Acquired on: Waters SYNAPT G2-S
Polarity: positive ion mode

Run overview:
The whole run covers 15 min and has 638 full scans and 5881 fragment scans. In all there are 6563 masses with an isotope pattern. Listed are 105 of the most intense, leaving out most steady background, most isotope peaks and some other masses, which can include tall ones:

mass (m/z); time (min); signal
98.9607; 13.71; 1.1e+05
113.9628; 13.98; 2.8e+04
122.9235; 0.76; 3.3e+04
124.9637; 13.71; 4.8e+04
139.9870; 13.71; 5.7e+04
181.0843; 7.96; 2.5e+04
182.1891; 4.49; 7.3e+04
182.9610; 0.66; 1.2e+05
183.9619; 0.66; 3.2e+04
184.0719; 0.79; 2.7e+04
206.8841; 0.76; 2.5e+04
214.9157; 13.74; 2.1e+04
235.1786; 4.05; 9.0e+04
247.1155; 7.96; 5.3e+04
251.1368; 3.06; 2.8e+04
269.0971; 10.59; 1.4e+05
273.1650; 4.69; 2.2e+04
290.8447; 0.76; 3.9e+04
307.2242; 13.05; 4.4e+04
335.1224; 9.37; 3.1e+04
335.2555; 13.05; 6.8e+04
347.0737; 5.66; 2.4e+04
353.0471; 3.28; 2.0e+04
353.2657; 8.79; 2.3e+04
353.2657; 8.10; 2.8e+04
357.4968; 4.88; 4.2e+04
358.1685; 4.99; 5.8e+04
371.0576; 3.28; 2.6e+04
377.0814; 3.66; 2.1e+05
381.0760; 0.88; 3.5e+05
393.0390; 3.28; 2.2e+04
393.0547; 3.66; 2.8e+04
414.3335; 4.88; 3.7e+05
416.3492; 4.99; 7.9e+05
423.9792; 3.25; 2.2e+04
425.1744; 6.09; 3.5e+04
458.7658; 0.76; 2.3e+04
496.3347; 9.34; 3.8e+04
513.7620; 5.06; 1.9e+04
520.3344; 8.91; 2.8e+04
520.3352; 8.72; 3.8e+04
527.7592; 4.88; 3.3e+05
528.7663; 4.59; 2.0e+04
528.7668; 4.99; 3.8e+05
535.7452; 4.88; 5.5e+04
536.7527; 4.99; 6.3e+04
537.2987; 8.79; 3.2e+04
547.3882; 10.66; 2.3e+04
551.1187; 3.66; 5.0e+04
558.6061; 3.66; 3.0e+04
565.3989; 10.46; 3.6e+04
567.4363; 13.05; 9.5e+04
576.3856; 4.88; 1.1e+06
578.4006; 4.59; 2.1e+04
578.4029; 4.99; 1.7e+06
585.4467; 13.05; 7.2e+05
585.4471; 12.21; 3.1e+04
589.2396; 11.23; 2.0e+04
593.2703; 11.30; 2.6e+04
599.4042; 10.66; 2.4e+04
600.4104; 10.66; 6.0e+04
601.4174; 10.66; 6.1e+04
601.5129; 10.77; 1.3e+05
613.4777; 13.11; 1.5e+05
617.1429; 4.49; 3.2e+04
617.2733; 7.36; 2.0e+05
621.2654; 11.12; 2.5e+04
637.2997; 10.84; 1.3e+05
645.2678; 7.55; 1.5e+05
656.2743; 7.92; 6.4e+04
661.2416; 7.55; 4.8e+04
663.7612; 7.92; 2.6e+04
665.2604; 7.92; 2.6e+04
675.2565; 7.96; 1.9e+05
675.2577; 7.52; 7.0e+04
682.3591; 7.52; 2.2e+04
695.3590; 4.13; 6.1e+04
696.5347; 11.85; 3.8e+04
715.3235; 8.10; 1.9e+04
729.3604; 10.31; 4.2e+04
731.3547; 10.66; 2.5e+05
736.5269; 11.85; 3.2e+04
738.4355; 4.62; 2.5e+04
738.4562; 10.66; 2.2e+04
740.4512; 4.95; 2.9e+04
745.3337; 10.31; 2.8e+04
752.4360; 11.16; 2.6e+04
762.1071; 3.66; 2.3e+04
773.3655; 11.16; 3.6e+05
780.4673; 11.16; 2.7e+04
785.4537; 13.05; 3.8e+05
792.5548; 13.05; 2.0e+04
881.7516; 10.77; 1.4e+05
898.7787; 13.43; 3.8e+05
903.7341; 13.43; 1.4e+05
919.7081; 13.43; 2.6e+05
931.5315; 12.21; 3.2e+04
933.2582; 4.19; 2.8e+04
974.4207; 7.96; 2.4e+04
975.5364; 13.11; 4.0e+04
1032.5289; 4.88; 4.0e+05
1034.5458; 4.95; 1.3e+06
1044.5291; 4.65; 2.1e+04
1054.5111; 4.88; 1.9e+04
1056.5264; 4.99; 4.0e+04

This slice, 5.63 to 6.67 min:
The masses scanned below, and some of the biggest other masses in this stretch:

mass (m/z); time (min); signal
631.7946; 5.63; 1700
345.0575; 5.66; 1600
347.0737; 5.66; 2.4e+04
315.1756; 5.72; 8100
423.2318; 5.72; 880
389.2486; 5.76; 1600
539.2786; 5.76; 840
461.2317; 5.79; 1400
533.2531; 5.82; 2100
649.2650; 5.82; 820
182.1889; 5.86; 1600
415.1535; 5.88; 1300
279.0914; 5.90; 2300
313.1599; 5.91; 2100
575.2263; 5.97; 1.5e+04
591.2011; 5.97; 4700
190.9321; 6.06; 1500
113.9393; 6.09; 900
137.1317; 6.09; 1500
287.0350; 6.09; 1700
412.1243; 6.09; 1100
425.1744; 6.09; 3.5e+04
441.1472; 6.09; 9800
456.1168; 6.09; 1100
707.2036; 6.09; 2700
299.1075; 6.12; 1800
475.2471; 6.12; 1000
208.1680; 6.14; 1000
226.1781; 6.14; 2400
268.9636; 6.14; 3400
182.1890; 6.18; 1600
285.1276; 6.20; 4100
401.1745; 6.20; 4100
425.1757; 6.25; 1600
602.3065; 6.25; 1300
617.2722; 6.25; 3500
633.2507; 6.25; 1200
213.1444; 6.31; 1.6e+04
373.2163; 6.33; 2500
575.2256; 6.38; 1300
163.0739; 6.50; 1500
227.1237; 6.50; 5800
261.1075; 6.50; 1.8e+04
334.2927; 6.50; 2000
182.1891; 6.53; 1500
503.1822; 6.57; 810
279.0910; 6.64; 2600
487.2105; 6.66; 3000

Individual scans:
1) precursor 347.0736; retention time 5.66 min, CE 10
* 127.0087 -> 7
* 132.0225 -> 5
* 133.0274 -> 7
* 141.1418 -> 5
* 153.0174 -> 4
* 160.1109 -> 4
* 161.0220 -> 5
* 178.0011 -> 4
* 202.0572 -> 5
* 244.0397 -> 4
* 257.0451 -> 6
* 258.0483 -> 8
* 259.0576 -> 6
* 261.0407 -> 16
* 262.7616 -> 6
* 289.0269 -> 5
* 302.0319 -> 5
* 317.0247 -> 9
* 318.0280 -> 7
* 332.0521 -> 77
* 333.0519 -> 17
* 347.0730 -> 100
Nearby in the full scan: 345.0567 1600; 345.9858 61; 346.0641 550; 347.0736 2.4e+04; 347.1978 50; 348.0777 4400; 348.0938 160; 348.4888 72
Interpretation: Ion formula C17H15O8+; adduct and structure open. Class: Flavonoids.
Peaks: m/z 133.0274 C8H5O2+; m/z 153.0174 C7H5O4+; m/z 161.0220 C9H5O3+; m/z 257.0451 C14H9O5+; m/z 259.0576 C14H11O5+; m/z 332.0521 C16H12O8+•; m/z 347.0730 C17H15O8+ precursor

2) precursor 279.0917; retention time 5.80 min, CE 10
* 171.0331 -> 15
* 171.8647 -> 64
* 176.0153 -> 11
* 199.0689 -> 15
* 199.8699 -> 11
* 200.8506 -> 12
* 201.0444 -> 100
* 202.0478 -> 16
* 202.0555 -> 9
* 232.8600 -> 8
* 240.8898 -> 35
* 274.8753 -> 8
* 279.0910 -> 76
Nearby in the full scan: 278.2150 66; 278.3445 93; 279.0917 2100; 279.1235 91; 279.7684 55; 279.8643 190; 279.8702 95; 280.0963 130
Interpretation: Tentatively Triphenylphosphine oxide, O=P(c1ccccc1)(c1ccccc1)c1ccccc1 (C18H15OP, [M+H]+).

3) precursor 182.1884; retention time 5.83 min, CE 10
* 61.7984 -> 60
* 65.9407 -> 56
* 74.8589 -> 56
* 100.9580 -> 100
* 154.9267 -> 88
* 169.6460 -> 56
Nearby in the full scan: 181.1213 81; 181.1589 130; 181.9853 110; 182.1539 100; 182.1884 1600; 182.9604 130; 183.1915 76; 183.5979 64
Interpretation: Tentative composition C12H24N+. A better scan would help confirm this. Some main peaks are unassigned, so the spectrum may be mixed.

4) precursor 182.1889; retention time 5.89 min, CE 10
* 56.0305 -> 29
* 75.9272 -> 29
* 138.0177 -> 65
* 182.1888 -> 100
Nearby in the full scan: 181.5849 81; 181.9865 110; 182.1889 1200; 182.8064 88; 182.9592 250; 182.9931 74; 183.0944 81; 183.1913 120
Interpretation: Tentative composition C12H24N+. Some main peaks are unassigned, so the spectrum may be mixed.

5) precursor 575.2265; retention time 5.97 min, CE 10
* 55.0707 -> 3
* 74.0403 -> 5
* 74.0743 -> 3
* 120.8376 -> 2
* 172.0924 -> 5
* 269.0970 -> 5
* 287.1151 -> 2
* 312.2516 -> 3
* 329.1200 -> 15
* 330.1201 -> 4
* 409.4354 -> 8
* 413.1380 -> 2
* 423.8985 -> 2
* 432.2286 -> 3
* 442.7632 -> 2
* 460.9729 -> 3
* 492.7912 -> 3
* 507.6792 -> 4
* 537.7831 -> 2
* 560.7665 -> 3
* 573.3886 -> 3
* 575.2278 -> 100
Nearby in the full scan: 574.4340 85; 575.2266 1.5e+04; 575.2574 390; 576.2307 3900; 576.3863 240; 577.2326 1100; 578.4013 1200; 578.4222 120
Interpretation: Tentative composition C24H40NaO14+.

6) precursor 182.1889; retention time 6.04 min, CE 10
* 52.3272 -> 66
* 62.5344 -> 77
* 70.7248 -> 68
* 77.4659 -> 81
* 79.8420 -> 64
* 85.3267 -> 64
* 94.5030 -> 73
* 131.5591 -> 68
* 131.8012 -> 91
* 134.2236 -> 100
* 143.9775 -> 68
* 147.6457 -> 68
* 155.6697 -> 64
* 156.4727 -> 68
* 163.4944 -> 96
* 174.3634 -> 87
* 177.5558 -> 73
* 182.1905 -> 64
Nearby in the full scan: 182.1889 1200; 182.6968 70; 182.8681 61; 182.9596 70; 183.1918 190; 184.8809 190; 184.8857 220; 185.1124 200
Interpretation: Tentative composition C12H24N+. A better scan would help confirm this. Some main peaks are unassigned, so the spectrum may be mixed.

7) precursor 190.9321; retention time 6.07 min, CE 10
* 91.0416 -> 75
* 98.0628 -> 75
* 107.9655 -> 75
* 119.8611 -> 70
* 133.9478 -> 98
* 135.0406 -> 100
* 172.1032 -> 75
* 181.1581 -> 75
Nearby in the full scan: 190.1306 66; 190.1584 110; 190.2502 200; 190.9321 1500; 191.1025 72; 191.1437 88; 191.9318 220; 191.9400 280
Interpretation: Likely inorganic or metal-containing ion. A better scan would help confirm this.

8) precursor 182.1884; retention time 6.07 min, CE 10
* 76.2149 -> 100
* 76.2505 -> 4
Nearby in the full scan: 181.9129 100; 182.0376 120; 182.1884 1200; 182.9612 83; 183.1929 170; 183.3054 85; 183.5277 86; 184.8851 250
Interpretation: Tentative composition C12H24N+. A better scan would help confirm this. Some main peaks are unassigned, so the spectrum may be mixed.

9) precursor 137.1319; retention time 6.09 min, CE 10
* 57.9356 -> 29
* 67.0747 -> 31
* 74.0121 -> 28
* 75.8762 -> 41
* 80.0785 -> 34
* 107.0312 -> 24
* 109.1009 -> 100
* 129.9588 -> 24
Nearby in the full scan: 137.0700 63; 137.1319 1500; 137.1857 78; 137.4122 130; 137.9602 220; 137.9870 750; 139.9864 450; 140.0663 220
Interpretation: Losses from the precursor: C2H4 to 109.1009.

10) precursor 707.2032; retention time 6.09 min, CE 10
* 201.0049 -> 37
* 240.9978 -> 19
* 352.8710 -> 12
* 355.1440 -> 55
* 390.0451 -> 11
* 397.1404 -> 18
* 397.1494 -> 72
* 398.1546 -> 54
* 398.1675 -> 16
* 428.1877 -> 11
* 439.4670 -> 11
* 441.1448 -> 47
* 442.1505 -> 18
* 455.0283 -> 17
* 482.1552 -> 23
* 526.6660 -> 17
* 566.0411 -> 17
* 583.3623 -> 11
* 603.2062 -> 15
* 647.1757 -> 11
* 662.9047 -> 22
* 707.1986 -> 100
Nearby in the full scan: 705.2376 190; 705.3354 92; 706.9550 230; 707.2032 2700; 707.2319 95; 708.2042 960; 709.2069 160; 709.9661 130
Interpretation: Ranked ion formulas (unconfirmed): C23H39N4O21+, score 0.08.

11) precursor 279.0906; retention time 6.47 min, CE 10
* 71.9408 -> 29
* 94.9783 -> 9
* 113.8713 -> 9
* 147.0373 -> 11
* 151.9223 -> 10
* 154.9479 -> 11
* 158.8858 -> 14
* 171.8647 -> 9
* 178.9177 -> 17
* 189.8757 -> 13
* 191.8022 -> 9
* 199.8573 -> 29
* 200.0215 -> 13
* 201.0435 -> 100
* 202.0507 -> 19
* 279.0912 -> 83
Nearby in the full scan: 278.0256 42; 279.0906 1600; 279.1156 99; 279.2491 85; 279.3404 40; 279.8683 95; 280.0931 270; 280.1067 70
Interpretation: Tentative composition C18H16OP+. Some main peaks are unassigned, so the spectrum may be mixed.

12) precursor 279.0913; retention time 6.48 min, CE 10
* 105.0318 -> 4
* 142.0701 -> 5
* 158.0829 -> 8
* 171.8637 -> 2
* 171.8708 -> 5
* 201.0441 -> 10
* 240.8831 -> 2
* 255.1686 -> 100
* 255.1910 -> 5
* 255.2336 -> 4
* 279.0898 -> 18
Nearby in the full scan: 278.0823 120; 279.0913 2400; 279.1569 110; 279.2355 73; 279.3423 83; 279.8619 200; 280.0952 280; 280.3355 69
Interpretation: Ion formula C18H16OP+; adduct and structure open. A better scan would help confirm this. Some main peaks are unassigned, so the spectrum may be mixed.

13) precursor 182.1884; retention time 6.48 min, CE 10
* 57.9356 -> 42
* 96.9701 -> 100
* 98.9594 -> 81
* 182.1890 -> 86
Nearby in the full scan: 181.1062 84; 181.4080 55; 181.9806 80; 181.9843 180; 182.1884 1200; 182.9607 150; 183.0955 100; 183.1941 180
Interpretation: Tentative composition C12H24N+. A better scan would help confirm this. Some main peaks are unassigned, so the spectrum may be mixed.

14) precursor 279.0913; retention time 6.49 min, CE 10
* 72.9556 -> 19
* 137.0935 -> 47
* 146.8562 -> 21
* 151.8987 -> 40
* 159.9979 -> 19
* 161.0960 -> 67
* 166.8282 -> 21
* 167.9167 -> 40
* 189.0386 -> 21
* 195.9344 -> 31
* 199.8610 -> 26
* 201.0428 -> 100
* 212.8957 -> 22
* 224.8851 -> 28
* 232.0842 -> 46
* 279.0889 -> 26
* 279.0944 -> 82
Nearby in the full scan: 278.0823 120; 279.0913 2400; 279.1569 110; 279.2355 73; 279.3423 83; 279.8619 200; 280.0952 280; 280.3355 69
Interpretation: Tentative composition C18H16OP+. Some main peaks are unassigned, so the spectrum may be mixed.

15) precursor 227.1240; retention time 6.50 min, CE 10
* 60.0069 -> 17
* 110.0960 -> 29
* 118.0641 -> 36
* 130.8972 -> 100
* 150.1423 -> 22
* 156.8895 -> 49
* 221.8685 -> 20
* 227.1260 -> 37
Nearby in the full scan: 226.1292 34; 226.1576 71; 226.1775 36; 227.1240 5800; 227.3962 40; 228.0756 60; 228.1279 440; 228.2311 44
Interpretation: No confident match or formula.

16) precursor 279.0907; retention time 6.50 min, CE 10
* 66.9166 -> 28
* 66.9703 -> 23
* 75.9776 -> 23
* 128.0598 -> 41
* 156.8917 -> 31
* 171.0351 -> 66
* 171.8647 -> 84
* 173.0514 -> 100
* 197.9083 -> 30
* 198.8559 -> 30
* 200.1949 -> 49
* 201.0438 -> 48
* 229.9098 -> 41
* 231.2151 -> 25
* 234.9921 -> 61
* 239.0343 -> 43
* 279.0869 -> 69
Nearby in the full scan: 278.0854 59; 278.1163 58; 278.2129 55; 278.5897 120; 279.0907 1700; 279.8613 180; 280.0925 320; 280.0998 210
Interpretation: Tentatively Triphenylphosphine oxide, O=P(c1ccccc1)(c1ccccc1)c1ccccc1 (C18H15OP, [M+H]+). Some main peaks are unassigned, so the spectrum may be mixed.

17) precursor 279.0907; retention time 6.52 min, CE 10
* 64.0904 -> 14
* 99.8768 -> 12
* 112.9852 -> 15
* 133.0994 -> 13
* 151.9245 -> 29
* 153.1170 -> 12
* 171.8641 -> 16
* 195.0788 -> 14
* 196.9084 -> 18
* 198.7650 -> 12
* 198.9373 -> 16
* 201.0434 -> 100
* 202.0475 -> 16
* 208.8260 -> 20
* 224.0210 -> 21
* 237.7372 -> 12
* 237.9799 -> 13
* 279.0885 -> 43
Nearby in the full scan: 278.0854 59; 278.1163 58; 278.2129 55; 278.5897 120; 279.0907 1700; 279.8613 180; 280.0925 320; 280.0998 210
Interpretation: Tentative composition C18H16OP+. Some main peaks are unassigned, so the spectrum may be mixed.

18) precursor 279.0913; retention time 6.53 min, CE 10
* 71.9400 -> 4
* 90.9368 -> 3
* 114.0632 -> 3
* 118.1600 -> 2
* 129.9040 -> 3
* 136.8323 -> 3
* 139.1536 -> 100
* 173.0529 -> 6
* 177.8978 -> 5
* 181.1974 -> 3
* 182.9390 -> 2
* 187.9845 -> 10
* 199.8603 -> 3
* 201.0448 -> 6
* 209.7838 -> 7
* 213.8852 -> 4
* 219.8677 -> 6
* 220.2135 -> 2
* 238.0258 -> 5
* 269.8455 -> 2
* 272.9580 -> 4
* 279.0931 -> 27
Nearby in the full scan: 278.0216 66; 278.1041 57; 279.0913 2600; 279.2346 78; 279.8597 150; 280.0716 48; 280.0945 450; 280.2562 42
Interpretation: Tentative composition C18H16OP+. A better scan would help confirm this. Some main peaks are unassigned, so the spectrum may be mixed.

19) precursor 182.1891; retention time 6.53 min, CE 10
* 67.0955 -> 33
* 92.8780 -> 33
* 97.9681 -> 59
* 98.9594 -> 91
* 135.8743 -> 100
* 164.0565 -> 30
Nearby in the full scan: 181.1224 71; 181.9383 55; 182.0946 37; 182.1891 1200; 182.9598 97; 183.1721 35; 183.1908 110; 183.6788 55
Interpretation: Tentative composition C12H24N+. Some main peaks are unassigned, so the spectrum may be mixed.

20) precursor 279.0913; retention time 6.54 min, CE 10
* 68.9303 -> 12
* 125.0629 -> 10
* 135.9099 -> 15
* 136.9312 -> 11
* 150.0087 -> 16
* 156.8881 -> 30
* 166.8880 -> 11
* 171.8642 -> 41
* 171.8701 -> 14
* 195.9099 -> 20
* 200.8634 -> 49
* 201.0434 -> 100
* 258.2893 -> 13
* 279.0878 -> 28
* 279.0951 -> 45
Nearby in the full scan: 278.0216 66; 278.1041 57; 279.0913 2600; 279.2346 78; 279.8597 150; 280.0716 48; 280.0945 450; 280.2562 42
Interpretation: Tentative composition C18H16OP+. Some main peaks are unassigned, so the spectrum may be mixed.

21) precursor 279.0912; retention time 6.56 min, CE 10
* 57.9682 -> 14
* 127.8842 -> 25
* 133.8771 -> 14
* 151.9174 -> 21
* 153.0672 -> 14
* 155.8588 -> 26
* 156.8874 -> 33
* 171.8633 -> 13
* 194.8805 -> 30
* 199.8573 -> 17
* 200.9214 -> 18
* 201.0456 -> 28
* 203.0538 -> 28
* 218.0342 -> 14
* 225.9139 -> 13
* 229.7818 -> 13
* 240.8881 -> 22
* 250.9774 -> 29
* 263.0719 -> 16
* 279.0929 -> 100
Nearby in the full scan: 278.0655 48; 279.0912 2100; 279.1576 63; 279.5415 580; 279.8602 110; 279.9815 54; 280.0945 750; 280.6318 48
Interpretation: Ion formula C18H16OP+; adduct and structure open. A better scan would help confirm this. Some main peaks are unassigned, so the spectrum may be mixed.

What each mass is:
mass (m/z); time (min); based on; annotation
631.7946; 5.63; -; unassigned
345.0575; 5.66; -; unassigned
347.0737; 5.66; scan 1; C17H15O8+
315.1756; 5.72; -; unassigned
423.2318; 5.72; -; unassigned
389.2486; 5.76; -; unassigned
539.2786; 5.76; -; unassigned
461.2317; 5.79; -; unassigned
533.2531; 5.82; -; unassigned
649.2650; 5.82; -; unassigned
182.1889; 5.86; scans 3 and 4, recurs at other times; tentatively C12H24N+ (the spectrum may be mixed) (perhaps background, or a peak's tail)
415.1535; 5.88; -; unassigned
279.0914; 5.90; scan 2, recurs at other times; tentatively Triphenylphosphine oxide, C18H15OP [M+H]+, usually a lab contaminant (perhaps background, or a peak's tail)
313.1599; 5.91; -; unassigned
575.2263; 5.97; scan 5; tentatively C24H40NaO14+
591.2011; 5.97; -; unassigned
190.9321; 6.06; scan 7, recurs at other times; probably an inorganic or metal-containing ion (perhaps background, or a peak's tail)
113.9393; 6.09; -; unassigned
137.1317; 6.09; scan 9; unassigned
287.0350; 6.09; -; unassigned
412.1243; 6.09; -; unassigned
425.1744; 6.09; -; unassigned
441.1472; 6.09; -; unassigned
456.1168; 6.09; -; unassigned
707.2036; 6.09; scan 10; unassigned
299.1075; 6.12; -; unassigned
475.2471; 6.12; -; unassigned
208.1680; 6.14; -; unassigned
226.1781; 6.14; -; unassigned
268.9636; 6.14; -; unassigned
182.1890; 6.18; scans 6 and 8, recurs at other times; tentatively C12H24N+ (the spectrum may be mixed) (perhaps background, or a peak's tail)
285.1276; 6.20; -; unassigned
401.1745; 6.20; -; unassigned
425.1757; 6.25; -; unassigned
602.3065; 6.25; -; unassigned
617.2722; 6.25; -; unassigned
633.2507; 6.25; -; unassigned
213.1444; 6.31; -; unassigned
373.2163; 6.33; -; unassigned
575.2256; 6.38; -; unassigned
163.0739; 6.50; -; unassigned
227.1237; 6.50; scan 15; unassigned
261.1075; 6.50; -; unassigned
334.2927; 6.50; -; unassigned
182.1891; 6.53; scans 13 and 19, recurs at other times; tentatively C12H24N+ (the spectrum may be mixed) (perhaps background, or a peak's tail)
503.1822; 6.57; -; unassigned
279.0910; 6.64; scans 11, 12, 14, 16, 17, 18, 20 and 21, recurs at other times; tentatively Triphenylphosphine oxide, C18H15OP [M+H]+ (the spectrum may be mixed), usually a lab contaminant (perhaps background, or a peak's tail)
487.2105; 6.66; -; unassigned